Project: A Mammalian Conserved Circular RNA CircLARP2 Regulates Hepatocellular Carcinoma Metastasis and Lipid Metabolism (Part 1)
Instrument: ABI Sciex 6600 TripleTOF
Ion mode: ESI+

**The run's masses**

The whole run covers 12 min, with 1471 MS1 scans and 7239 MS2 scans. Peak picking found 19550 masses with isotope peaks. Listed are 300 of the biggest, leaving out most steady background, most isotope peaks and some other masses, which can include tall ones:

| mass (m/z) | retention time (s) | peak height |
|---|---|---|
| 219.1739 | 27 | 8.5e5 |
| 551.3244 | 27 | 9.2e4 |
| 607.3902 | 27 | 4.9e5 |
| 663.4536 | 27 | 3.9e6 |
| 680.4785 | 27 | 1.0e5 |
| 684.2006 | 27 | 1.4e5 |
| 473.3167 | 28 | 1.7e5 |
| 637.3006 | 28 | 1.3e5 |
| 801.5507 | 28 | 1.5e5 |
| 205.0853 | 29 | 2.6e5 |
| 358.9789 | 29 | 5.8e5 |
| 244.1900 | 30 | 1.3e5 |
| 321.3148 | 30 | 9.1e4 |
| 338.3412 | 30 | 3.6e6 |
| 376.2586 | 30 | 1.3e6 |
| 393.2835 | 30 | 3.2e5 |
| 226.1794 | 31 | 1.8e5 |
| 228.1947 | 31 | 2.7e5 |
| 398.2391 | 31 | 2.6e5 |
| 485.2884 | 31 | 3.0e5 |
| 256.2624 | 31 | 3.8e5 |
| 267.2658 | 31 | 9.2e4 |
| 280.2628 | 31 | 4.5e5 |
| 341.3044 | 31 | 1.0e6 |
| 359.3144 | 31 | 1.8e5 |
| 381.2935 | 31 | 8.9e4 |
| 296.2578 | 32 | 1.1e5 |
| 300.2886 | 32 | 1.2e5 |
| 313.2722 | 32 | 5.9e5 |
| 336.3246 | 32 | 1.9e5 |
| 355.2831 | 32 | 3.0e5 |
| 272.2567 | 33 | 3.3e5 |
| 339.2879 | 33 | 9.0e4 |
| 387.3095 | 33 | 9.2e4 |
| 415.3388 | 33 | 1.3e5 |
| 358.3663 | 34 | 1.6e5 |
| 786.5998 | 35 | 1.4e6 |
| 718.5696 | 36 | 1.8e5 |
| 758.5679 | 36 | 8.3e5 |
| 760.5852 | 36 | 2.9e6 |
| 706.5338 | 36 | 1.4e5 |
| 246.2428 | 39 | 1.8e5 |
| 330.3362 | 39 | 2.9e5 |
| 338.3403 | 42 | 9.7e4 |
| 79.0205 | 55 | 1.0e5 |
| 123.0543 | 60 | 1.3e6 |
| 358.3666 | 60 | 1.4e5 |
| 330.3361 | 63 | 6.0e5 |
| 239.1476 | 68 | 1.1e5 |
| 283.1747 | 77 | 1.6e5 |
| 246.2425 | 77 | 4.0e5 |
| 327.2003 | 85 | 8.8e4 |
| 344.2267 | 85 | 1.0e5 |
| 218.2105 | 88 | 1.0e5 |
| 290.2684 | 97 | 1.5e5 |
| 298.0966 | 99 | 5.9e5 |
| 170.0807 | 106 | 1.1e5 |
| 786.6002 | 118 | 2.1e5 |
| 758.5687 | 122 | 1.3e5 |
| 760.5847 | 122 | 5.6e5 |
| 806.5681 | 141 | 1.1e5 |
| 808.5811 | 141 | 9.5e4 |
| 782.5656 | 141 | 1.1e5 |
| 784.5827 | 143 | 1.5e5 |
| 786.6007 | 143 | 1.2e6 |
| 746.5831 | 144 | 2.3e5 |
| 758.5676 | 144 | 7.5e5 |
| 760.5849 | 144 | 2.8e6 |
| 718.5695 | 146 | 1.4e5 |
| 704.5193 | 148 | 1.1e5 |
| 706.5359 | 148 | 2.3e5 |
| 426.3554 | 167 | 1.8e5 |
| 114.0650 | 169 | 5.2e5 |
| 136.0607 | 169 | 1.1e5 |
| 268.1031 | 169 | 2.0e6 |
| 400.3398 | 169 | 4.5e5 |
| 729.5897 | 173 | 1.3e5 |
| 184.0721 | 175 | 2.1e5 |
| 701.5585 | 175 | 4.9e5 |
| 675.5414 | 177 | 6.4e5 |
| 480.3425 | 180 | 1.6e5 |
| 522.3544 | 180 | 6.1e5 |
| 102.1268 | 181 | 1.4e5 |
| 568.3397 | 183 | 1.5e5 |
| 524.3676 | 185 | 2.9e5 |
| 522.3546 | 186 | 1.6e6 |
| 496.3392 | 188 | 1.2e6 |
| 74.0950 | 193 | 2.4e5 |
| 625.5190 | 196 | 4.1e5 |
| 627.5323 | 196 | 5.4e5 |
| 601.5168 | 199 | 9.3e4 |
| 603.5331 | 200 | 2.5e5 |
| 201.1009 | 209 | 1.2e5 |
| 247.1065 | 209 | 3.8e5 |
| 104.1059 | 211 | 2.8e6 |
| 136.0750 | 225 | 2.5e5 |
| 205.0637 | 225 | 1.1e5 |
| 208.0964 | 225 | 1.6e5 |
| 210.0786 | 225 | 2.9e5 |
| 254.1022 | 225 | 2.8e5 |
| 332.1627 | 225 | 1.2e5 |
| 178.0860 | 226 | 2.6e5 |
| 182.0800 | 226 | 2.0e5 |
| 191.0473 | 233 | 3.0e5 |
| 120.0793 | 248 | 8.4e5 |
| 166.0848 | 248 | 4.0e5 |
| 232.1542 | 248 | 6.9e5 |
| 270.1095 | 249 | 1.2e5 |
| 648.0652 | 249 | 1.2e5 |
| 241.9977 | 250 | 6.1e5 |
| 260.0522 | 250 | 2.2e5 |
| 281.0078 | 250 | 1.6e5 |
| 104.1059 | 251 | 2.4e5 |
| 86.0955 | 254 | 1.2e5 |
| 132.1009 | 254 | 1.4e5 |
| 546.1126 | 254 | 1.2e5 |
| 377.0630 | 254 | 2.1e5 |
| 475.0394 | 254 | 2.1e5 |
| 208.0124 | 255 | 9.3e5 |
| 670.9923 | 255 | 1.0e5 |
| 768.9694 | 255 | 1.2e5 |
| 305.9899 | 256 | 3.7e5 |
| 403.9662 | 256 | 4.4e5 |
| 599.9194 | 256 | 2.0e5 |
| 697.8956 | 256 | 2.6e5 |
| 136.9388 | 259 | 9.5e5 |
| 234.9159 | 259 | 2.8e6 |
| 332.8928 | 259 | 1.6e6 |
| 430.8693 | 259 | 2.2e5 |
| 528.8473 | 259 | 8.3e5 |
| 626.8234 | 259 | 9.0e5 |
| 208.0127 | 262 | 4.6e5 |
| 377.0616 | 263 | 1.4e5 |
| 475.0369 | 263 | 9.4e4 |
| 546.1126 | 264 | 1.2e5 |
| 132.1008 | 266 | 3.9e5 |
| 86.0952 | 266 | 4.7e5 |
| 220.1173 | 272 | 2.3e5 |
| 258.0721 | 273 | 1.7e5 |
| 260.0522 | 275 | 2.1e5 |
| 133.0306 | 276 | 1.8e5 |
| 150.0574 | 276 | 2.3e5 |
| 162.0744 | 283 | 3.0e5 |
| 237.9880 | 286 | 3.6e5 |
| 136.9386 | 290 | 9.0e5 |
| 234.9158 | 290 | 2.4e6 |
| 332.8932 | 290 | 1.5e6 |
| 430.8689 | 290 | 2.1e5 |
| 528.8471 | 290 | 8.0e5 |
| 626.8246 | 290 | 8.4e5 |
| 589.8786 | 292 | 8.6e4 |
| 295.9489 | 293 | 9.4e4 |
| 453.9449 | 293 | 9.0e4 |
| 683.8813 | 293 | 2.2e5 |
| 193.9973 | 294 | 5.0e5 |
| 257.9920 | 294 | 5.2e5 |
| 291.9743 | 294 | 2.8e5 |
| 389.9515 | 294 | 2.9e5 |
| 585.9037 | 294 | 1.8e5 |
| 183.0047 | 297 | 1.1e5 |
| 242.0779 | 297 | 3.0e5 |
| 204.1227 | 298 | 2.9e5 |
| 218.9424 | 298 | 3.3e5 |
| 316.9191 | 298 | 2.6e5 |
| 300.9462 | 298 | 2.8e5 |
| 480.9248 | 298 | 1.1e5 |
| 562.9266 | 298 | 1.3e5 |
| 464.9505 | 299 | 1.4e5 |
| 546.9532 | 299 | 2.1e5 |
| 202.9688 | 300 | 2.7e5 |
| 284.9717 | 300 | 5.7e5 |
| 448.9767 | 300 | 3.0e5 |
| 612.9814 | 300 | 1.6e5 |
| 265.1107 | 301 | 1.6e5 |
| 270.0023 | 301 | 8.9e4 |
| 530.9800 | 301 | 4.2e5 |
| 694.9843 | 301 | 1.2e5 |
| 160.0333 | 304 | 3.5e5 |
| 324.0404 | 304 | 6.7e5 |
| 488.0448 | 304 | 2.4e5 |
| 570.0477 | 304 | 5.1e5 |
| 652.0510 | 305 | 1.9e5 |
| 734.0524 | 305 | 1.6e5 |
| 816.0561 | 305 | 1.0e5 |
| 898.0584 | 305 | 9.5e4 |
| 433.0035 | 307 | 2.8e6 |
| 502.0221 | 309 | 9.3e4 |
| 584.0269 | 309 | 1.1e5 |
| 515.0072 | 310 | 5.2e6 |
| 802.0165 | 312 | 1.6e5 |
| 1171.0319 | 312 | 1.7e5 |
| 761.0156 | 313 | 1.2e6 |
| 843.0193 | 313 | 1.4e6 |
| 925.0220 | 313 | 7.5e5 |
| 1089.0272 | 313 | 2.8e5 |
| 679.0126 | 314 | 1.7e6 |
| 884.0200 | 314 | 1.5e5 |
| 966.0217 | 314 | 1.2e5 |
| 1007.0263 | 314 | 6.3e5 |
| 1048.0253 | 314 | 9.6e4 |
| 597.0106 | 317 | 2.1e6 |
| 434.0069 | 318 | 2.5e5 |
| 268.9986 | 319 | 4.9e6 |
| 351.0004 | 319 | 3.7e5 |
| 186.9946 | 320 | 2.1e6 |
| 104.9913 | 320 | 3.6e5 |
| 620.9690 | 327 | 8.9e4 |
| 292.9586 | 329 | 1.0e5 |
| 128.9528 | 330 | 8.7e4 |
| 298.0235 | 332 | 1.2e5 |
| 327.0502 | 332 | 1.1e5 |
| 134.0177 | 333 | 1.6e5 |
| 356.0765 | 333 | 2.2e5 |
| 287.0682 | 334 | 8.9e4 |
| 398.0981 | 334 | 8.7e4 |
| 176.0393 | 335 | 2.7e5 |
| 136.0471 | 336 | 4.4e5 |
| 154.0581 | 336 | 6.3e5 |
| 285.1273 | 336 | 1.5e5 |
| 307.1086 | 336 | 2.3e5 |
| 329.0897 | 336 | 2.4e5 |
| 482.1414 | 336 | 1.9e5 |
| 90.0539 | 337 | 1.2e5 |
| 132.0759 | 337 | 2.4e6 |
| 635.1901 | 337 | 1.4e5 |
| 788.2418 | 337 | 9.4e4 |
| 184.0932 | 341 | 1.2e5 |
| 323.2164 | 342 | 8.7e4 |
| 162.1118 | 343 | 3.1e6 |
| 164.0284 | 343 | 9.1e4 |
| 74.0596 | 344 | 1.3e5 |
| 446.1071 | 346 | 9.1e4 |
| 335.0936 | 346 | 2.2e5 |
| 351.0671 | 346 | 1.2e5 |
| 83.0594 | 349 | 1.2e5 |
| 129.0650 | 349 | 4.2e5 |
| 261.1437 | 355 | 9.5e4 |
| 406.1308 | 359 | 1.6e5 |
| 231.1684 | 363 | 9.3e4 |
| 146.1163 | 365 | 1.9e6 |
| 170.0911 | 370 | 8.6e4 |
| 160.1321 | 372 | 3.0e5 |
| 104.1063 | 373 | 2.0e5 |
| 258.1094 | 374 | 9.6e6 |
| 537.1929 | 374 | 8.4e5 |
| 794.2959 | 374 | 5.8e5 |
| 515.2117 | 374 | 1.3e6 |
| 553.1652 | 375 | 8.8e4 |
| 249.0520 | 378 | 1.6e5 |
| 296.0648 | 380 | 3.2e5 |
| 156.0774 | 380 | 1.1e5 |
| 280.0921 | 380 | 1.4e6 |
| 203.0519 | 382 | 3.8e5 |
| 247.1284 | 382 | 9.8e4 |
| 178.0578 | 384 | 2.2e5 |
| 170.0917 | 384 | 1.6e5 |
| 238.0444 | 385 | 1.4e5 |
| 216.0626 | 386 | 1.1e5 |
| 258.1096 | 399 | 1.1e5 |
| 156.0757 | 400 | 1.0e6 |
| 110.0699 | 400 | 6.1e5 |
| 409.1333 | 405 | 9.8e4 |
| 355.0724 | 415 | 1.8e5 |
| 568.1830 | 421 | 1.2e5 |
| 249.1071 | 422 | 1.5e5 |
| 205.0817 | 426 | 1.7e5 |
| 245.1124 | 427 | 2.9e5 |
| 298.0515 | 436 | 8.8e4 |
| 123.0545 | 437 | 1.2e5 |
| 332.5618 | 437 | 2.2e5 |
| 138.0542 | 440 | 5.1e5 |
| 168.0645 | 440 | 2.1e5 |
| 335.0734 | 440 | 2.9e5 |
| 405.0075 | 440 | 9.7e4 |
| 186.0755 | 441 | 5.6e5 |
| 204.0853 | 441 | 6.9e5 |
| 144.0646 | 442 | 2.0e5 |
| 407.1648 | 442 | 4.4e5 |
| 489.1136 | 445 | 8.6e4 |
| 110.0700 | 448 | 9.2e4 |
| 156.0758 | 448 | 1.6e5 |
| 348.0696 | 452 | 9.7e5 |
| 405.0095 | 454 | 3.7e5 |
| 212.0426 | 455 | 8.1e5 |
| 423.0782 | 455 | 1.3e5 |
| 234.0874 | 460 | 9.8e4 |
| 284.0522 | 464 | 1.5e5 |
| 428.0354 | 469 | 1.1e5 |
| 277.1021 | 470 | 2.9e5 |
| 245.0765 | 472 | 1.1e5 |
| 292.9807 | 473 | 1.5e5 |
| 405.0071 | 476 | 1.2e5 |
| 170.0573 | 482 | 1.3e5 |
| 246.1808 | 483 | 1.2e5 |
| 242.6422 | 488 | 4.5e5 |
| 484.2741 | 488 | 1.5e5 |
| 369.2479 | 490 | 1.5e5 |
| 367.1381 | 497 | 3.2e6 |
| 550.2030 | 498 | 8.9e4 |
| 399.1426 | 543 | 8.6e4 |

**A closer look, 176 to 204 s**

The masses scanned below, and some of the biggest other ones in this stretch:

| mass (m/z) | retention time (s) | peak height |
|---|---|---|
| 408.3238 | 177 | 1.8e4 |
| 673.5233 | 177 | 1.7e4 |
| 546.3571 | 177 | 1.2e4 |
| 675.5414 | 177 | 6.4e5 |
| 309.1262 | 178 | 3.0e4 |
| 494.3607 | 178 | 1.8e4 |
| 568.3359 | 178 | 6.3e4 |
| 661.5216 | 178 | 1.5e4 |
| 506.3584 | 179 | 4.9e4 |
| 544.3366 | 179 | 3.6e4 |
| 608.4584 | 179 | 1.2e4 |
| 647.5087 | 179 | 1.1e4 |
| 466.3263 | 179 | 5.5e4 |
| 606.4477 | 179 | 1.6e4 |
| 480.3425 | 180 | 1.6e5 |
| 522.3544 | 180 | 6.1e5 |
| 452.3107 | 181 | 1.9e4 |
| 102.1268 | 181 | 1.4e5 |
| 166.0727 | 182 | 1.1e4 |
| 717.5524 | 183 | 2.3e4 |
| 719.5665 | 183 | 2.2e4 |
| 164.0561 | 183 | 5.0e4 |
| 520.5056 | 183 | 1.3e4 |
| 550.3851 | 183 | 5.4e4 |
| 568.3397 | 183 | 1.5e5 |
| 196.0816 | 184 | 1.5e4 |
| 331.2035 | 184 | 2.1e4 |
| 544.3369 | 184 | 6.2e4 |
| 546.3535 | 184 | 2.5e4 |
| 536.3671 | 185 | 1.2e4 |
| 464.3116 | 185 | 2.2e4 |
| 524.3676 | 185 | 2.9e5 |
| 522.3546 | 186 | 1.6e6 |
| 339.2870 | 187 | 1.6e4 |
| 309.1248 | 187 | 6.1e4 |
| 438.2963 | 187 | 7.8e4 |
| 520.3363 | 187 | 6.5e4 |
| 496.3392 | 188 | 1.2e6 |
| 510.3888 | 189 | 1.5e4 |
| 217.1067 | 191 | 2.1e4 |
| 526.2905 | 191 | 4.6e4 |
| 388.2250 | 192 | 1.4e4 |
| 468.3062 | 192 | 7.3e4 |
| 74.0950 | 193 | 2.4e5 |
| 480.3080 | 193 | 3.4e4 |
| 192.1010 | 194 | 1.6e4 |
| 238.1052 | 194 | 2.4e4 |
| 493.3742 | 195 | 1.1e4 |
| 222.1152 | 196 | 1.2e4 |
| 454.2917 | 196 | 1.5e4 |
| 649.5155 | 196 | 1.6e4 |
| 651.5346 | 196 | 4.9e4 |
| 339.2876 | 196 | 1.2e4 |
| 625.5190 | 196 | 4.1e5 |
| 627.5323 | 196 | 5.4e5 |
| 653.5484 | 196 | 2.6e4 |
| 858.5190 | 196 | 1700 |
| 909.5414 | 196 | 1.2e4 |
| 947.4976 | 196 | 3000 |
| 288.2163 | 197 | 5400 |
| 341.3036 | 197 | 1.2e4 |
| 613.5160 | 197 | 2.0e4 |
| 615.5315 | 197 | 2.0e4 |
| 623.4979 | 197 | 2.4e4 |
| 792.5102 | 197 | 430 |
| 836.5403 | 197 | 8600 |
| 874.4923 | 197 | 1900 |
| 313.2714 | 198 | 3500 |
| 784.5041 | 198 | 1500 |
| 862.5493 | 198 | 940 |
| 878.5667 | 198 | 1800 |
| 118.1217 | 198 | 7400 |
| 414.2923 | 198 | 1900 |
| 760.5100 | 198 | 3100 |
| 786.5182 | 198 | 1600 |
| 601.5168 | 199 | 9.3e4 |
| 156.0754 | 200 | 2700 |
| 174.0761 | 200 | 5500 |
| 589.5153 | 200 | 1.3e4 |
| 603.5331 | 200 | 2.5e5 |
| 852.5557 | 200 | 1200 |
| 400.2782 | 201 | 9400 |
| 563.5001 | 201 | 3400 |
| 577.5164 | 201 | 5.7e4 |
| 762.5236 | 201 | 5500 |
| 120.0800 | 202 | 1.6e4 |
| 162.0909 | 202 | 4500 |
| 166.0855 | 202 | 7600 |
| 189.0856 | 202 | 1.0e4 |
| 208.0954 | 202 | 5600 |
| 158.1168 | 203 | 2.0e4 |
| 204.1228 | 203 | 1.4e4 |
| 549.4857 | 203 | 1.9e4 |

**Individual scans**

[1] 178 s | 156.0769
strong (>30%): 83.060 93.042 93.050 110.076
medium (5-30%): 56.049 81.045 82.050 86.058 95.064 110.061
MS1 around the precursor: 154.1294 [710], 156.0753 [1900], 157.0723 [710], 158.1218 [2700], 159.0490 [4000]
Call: Ion formula probably C4H15NO3P+. May be an in-source fragment. Much of the strong signal is not assigned to this ion.

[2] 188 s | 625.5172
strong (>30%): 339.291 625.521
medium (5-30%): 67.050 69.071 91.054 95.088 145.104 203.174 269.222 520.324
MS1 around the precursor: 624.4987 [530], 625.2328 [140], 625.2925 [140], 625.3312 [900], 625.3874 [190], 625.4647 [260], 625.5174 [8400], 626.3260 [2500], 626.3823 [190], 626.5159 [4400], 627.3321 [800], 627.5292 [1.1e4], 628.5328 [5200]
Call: Ion formula probably C41H69O4+.

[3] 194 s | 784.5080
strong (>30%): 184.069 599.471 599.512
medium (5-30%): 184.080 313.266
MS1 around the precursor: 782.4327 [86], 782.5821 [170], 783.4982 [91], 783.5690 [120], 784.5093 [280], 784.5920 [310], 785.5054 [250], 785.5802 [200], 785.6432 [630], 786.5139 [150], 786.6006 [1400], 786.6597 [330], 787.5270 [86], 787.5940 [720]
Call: Probably PS 36:4, C42H74NO10P, as [M+H]+. The spectrum may be mixed.
Peaks:
  184.080: C5H14NO6+

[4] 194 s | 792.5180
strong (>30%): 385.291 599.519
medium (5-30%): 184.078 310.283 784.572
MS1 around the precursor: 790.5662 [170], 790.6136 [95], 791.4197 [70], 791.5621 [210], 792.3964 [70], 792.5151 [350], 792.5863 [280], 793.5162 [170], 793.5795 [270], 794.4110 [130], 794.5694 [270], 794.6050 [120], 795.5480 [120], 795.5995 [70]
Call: Ion formula probably C44H75NO9P+. Another ion of the same compound would help confirm this. The spectrum may be mixed.
Peaks:
  385.291: C29H37+

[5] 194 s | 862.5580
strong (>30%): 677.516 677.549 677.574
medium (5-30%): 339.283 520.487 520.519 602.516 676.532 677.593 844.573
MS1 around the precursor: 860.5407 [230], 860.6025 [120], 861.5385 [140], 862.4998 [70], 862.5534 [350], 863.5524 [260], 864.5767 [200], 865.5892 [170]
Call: Lipid: PS 42:7 (C48H80NO10P, [M+H]+).
Peaks:
  602.516: C38H68NO4+

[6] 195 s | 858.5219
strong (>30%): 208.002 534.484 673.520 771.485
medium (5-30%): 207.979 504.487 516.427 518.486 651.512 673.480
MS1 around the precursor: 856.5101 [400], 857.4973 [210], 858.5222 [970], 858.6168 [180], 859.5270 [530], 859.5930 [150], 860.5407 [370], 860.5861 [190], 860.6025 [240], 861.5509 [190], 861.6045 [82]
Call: Probably PS 40:6, C46H78NO10P, as [M+Na]+. Another ion of the same compound would help confirm this.

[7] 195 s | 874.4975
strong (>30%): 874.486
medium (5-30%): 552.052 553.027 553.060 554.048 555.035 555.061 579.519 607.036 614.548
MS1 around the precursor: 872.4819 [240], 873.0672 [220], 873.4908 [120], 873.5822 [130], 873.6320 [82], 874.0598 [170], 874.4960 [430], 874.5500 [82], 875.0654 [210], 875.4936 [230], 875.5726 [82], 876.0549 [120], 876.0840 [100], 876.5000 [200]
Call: Appears at about the same time as scan 6, and the two masses fit one molecule, C46H78NO10P, as [M+Na]+ there and [M+K]+ here. So this ion is probably C46H78KNO10P+.

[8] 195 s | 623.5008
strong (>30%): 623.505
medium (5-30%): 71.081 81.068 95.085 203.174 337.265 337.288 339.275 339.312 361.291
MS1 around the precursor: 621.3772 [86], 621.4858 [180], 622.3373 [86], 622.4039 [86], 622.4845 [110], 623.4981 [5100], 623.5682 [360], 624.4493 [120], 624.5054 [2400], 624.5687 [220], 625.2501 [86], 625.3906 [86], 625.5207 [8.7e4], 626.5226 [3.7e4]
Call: Ion formula probably C41H67O4+. A better scan would help confirm this.

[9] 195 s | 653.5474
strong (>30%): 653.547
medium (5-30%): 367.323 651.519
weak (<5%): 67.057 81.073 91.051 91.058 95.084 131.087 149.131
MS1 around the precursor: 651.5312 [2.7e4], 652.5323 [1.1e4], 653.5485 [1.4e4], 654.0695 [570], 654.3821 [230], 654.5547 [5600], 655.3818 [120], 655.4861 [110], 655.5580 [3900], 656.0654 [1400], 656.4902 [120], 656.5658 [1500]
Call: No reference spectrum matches. No formula scored well. Low-mass fragments fit 131.087 C10H11+.

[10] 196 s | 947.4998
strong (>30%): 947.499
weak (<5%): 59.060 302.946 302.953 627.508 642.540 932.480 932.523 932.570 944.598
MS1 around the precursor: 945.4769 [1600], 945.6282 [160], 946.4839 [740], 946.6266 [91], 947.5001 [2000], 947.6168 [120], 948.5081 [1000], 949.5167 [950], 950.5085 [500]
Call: Ion formula probably C47H82KNaO13P+. Another ion of the same compound would help confirm this.

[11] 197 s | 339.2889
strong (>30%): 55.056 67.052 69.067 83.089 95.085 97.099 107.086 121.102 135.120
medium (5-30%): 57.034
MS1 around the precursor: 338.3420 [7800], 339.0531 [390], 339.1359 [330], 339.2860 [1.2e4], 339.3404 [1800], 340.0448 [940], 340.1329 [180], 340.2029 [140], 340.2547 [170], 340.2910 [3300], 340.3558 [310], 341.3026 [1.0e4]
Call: Composition C21H39O3+; not identified further. May be an in-source fragment. Much of the strong signal is not assigned to this ion.

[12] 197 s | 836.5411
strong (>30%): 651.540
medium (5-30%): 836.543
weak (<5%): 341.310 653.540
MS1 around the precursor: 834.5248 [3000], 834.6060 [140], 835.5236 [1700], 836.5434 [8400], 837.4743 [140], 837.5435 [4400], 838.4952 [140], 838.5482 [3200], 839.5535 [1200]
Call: Elutes with scan 6, and together they fit one molecule, C46H78NO10P, as [M+Na]+ there and [M+H]+ here. PS 40:6, C46H78NO10P, [M+H]+; phosphatidylserine by its class-specific fragments.

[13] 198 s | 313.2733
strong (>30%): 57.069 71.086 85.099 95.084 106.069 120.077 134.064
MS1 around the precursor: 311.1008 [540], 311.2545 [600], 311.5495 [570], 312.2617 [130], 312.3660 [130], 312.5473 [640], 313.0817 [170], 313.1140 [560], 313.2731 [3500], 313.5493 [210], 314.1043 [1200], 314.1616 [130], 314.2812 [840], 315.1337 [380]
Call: Ion formula probably C19H37O3+. Much of the strong signal is not assigned to this ion.

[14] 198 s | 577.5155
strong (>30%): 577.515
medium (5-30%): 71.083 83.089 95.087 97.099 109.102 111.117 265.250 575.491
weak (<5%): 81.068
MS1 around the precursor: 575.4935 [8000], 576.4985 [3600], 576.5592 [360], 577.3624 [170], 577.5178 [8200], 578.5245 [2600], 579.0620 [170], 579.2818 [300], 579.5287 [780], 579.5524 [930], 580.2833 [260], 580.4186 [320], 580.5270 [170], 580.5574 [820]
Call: Ion formula probably C37H69O4+.

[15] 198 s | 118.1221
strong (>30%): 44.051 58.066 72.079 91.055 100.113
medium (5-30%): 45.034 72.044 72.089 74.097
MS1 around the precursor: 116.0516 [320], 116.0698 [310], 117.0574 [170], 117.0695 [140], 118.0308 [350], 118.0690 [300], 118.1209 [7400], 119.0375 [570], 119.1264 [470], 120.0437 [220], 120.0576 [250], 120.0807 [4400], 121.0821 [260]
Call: Composition C6H16NO+; not identified further. Much of the strong signal is not assigned to this ion.

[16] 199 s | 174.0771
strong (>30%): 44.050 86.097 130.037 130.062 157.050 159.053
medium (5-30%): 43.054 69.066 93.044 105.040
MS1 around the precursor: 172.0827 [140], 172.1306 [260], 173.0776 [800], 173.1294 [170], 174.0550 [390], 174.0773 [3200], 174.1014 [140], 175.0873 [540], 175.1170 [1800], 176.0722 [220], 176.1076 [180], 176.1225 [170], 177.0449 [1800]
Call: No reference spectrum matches. No formula scored well. Neutral losses: NH3 to 157.050. Low-mass fragments fit 86.097 C5H12N+, 44.050 C2H6N+, 43.054 C3H7+. Possible markers: 86.097 (leucine or isoleucine immonium).

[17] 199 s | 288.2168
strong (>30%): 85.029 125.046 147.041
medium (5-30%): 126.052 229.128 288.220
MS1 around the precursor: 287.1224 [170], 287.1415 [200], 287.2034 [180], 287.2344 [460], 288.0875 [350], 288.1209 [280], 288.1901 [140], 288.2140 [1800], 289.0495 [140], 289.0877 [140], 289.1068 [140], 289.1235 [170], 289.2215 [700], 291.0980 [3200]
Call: Ion formula probably C15H30NO4+.
Peaks:
  85.029: C4H5O2+
  288.220: precursor

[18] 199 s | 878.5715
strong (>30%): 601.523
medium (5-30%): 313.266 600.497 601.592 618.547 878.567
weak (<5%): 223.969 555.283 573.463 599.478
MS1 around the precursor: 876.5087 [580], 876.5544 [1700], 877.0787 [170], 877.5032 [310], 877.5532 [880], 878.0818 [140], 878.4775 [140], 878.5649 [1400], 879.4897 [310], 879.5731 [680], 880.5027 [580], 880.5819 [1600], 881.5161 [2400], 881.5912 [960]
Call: Precursor ion composition C45H85NO13P+; no structure assigned.
Peaks:
  573.463: C33H66O5P+
  599.478: C35H68O5P+
  600.497: C38H66NO4+
  601.592: C41H77O2+
  618.547: C39H72NO4+
  878.567: precursor

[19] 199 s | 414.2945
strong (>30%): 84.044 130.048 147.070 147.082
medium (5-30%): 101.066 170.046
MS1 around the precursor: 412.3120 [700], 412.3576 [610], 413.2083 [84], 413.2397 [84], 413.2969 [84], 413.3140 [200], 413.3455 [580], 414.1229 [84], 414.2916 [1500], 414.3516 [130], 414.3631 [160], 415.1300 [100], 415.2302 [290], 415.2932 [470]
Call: Ion formula probably C24H41NNaO3+. Another ion of the same compound would help confirm this.
Peaks:
  84.044: C4H6NO+
  130.048: C3H9NNaO3+

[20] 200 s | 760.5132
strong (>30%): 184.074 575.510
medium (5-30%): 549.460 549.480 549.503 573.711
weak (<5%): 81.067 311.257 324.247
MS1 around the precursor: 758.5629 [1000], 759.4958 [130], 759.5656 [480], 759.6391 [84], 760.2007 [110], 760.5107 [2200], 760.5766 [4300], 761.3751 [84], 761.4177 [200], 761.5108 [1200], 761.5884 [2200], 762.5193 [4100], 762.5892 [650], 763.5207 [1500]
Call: Lipid PS 34:2 (C40H74NO10P, [M+H]+); chains and positions are not fixed.

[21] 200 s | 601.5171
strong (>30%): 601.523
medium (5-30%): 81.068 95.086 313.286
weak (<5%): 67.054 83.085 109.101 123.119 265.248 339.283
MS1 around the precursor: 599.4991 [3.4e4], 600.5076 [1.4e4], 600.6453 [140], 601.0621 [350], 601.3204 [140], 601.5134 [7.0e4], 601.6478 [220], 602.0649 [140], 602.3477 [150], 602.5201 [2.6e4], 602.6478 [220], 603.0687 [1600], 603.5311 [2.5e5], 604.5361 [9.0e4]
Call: Ion formula probably C39H69O4+. A better scan would help confirm this.

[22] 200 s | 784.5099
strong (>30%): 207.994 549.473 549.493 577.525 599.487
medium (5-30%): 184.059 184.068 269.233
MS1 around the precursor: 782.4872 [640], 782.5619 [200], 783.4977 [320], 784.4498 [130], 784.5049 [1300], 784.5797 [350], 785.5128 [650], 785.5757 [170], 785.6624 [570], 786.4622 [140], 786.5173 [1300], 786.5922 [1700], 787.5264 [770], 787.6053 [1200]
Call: Ion formula probably C40H76NNaO10P+.

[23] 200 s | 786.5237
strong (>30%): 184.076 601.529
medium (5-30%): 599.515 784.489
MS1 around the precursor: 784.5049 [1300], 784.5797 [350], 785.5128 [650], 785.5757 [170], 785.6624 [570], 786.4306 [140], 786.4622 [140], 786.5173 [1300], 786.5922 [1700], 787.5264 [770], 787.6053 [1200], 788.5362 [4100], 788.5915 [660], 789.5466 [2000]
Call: Ion formula probably C42H77NO10P+. The spectrum may be mixed.
Peaks:
  184.076: C12H10NO+
  599.515: C36H72O4P+
  601.529: C36H74O4P+

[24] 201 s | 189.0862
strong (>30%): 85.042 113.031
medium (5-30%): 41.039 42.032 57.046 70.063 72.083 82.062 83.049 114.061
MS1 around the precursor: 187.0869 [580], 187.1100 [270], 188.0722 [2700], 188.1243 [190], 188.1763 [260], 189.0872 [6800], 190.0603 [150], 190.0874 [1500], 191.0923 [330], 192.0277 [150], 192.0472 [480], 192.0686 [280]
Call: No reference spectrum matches. No formula scored well. Low-mass fragments fit 42.032 C2H4N+, 41.039 C3H5+.

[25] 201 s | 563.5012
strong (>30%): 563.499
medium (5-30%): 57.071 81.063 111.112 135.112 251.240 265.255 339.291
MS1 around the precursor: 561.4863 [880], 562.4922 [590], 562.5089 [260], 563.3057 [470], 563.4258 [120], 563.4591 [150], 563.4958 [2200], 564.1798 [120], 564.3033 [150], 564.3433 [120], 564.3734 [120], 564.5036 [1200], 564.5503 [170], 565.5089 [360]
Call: Ion formula probably C36H67O4+.

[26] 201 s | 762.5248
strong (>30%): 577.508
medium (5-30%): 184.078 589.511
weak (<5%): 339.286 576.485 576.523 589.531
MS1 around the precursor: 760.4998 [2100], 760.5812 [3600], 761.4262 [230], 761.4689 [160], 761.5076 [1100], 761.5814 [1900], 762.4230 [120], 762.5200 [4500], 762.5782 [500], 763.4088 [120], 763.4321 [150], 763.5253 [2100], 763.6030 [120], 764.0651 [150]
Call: Composition C40H77NO10P+; not identified further. Likely class: Glycerophospholipids. A better scan would help confirm this.

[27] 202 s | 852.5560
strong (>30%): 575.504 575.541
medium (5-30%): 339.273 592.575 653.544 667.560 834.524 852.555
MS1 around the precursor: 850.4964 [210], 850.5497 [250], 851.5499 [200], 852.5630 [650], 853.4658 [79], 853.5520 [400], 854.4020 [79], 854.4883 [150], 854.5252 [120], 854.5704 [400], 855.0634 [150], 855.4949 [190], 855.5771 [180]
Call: phosphatidylinositol; PI 34:2; C43H79O13P; [M+NH4]+.
Peaks:
  575.504: C37H67O4+
  575.541: C38H71O3+
  653.544: C36H78O7P+
  667.560: C37H80O7P+
  852.555: precursor

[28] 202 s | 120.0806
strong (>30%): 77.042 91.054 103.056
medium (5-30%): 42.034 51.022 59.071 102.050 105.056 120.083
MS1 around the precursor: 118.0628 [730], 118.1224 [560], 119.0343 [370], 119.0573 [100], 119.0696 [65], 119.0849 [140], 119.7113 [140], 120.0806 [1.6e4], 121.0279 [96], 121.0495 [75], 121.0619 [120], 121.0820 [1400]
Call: Composition C8H10N+; not identified further. A better scan would help confirm this.

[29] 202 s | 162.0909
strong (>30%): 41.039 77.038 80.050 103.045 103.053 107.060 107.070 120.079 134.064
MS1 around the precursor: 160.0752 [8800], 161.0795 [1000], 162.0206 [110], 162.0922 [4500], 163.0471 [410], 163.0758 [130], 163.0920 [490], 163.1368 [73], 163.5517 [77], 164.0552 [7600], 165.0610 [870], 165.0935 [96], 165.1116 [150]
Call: Ion formula probably C10H12NO+. Much of the strong signal is not assigned to this ion.

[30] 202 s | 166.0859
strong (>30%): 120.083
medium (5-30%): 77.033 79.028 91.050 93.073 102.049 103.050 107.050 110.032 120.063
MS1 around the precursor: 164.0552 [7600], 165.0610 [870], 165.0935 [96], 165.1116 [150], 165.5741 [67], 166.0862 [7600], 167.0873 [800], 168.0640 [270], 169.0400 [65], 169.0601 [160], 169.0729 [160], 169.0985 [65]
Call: Ion formula probably C9H12NO2+. A better scan would help confirm this.

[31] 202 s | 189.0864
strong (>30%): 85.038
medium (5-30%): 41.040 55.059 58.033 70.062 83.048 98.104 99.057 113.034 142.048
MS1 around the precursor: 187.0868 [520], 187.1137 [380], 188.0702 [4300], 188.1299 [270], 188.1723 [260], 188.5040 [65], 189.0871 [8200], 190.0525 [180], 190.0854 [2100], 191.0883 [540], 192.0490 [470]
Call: Ion formula probably C7H13N2O4+.

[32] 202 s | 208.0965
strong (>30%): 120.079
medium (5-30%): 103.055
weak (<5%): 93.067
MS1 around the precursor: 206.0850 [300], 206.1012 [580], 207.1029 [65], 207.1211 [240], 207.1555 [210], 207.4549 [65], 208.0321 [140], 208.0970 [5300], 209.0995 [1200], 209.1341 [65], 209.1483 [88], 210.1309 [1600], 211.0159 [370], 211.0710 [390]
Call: Putatively N-acetylphenylalanine (C11H13NO3, [M+H]+): CC(=O)NC(Cc1ccccc1)C(=O)O. Class: Organic acids and derivatives / Carboxylic acids and derivatives.
Peaks:
  103.055: C8H7+

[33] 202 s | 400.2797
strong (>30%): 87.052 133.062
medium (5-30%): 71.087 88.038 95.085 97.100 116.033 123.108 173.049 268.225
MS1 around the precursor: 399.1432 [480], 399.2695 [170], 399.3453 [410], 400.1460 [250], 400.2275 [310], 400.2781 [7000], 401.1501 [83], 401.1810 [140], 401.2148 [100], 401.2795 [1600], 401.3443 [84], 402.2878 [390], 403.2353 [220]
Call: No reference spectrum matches. No formula scored well. Low-mass fragments fit 97.100 C7H13+, 95.085 C7H11+, 88.038 C3H6NO2+.

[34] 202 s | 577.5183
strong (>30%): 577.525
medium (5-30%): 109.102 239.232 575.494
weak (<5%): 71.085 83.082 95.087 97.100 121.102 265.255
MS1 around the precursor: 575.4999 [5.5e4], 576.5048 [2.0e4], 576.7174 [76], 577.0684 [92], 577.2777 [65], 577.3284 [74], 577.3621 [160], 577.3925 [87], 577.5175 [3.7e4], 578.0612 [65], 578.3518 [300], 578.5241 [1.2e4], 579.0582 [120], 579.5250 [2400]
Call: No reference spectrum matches. No formula scored well. Low-mass fragments fit 121.102 C9H13+, 109.102 C8H13+, 97.100 C7H13+, 95.087 C7H11+, 71.085 C5H11+.

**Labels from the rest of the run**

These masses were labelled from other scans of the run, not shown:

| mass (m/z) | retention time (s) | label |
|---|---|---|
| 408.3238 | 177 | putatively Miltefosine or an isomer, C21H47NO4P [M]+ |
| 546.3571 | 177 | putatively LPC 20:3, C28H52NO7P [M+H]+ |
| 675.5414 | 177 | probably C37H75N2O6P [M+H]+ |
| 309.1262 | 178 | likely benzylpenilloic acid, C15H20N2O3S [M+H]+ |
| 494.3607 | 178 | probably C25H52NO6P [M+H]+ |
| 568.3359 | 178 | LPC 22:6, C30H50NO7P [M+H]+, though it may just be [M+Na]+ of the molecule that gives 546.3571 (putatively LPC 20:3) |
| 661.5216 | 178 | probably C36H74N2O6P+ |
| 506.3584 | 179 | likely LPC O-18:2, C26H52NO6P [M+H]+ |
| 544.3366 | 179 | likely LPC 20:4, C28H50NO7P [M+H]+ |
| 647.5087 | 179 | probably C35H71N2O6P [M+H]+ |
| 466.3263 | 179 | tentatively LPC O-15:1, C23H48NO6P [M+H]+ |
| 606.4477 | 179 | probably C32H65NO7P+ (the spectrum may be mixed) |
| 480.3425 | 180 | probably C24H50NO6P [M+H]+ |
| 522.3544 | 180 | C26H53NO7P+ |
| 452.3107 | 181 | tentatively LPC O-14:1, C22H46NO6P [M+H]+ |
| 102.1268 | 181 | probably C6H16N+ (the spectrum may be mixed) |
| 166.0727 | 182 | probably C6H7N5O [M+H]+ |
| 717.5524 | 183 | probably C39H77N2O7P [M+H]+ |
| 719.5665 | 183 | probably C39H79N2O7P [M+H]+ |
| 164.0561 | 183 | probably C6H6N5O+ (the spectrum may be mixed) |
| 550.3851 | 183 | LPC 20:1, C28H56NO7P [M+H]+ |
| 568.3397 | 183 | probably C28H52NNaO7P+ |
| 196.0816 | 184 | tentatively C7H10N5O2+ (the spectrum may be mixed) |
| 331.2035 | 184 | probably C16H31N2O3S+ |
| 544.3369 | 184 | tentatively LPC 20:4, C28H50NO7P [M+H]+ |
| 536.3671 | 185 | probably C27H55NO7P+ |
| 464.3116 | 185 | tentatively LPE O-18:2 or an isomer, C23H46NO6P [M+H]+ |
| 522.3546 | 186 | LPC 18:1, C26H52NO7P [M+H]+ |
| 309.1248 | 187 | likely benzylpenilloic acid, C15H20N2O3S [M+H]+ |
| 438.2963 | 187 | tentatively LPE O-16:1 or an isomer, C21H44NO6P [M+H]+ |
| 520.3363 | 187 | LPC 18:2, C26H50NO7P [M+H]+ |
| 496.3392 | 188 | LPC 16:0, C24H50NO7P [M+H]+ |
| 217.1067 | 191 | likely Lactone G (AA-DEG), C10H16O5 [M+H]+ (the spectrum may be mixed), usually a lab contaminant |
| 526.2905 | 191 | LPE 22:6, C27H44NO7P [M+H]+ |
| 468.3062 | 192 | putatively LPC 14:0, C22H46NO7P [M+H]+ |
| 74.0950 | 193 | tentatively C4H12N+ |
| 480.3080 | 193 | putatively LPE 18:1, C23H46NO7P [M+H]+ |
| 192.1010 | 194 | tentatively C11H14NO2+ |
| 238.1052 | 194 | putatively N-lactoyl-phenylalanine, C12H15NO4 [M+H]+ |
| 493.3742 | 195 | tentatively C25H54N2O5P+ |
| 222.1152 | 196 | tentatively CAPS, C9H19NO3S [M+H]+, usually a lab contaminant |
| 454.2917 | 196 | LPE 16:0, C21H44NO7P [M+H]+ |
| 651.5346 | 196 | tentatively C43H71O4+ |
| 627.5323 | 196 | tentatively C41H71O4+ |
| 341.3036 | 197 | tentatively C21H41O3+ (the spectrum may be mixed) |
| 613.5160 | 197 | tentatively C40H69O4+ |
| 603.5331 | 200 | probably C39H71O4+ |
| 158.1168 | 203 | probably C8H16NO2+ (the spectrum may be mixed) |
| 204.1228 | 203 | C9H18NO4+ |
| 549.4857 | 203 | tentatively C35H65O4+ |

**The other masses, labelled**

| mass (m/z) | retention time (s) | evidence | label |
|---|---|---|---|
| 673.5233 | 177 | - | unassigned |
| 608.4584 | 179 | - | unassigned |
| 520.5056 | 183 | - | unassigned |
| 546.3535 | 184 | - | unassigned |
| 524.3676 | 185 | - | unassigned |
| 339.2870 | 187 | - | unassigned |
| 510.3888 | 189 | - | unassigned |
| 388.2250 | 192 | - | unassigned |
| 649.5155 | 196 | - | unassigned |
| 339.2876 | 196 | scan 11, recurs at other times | probably C21H39O3+ (the spectrum may be mixed) (perhaps background, or a peak's tail) |
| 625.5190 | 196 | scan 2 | tentatively C41H69O4+ |
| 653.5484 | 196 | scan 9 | unassigned |
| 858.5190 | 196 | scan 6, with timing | probably [M+Na]+ of the molecule that gives 836.5403 (PS 40:6) |
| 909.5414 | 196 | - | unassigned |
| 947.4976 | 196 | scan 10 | tentatively C47H82KNaO13P+ |
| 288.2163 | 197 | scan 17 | tentatively C15H30NO4+ |
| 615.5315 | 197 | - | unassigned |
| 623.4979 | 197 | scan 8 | tentatively C41H67O4+ |
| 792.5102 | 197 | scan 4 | tentatively C44H75NO9P+ (the spectrum may be mixed) |
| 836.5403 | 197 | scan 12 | PS 40:6, C46H78NO10P [M+H]+ |
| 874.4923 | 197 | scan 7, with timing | probably [M+K]+ of the molecule that gives 836.5403 (PS 40:6) |
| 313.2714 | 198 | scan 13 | tentatively C19H37O3+ (the spectrum may be mixed) |
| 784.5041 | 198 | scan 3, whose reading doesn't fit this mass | unassigned |
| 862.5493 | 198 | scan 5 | PS 42:7, C48H80NO10P [M+H]+ |
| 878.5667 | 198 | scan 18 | C45H85NO13P+ |
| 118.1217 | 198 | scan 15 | probably C6H16NO+ (the spectrum may be mixed) |
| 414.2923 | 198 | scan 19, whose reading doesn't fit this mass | unassigned |
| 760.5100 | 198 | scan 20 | PS 34:2, C40H74NO10P [M+H]+ |
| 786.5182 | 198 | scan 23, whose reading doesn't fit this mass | unassigned |
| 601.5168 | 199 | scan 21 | tentatively C39H69O4+ |
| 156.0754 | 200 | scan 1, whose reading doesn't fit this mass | unassigned |
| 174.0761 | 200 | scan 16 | unassigned |
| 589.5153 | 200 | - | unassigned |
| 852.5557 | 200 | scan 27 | PI 34:2, C43H79O13P [M+NH4]+ |
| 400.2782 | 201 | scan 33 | unassigned |
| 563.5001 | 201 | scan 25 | tentatively C36H67O4+ |
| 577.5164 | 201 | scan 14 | tentatively C37H69O4+ |
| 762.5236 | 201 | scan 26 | probably C40H77NO10P+ |
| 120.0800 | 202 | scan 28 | probably C8H10N+ |
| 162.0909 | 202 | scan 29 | tentatively C10H12NO+ (the spectrum may be mixed) |
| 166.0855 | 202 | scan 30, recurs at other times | tentatively C9H12NO2+ (perhaps background, or a peak's tail) |
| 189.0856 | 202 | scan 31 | tentatively C7H13N2O4+ |
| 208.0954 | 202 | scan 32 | putatively N-acetylphenylalanine, C11H13NO3 [M+H]+ |

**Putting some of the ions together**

- At 197 s, 3 masses probably come from one molecule, PS 40:6 (C46H78NO10P): 836.5403 [M+H]+, 858.5190 [M+Na]+ and 874.4923 [M+K]+.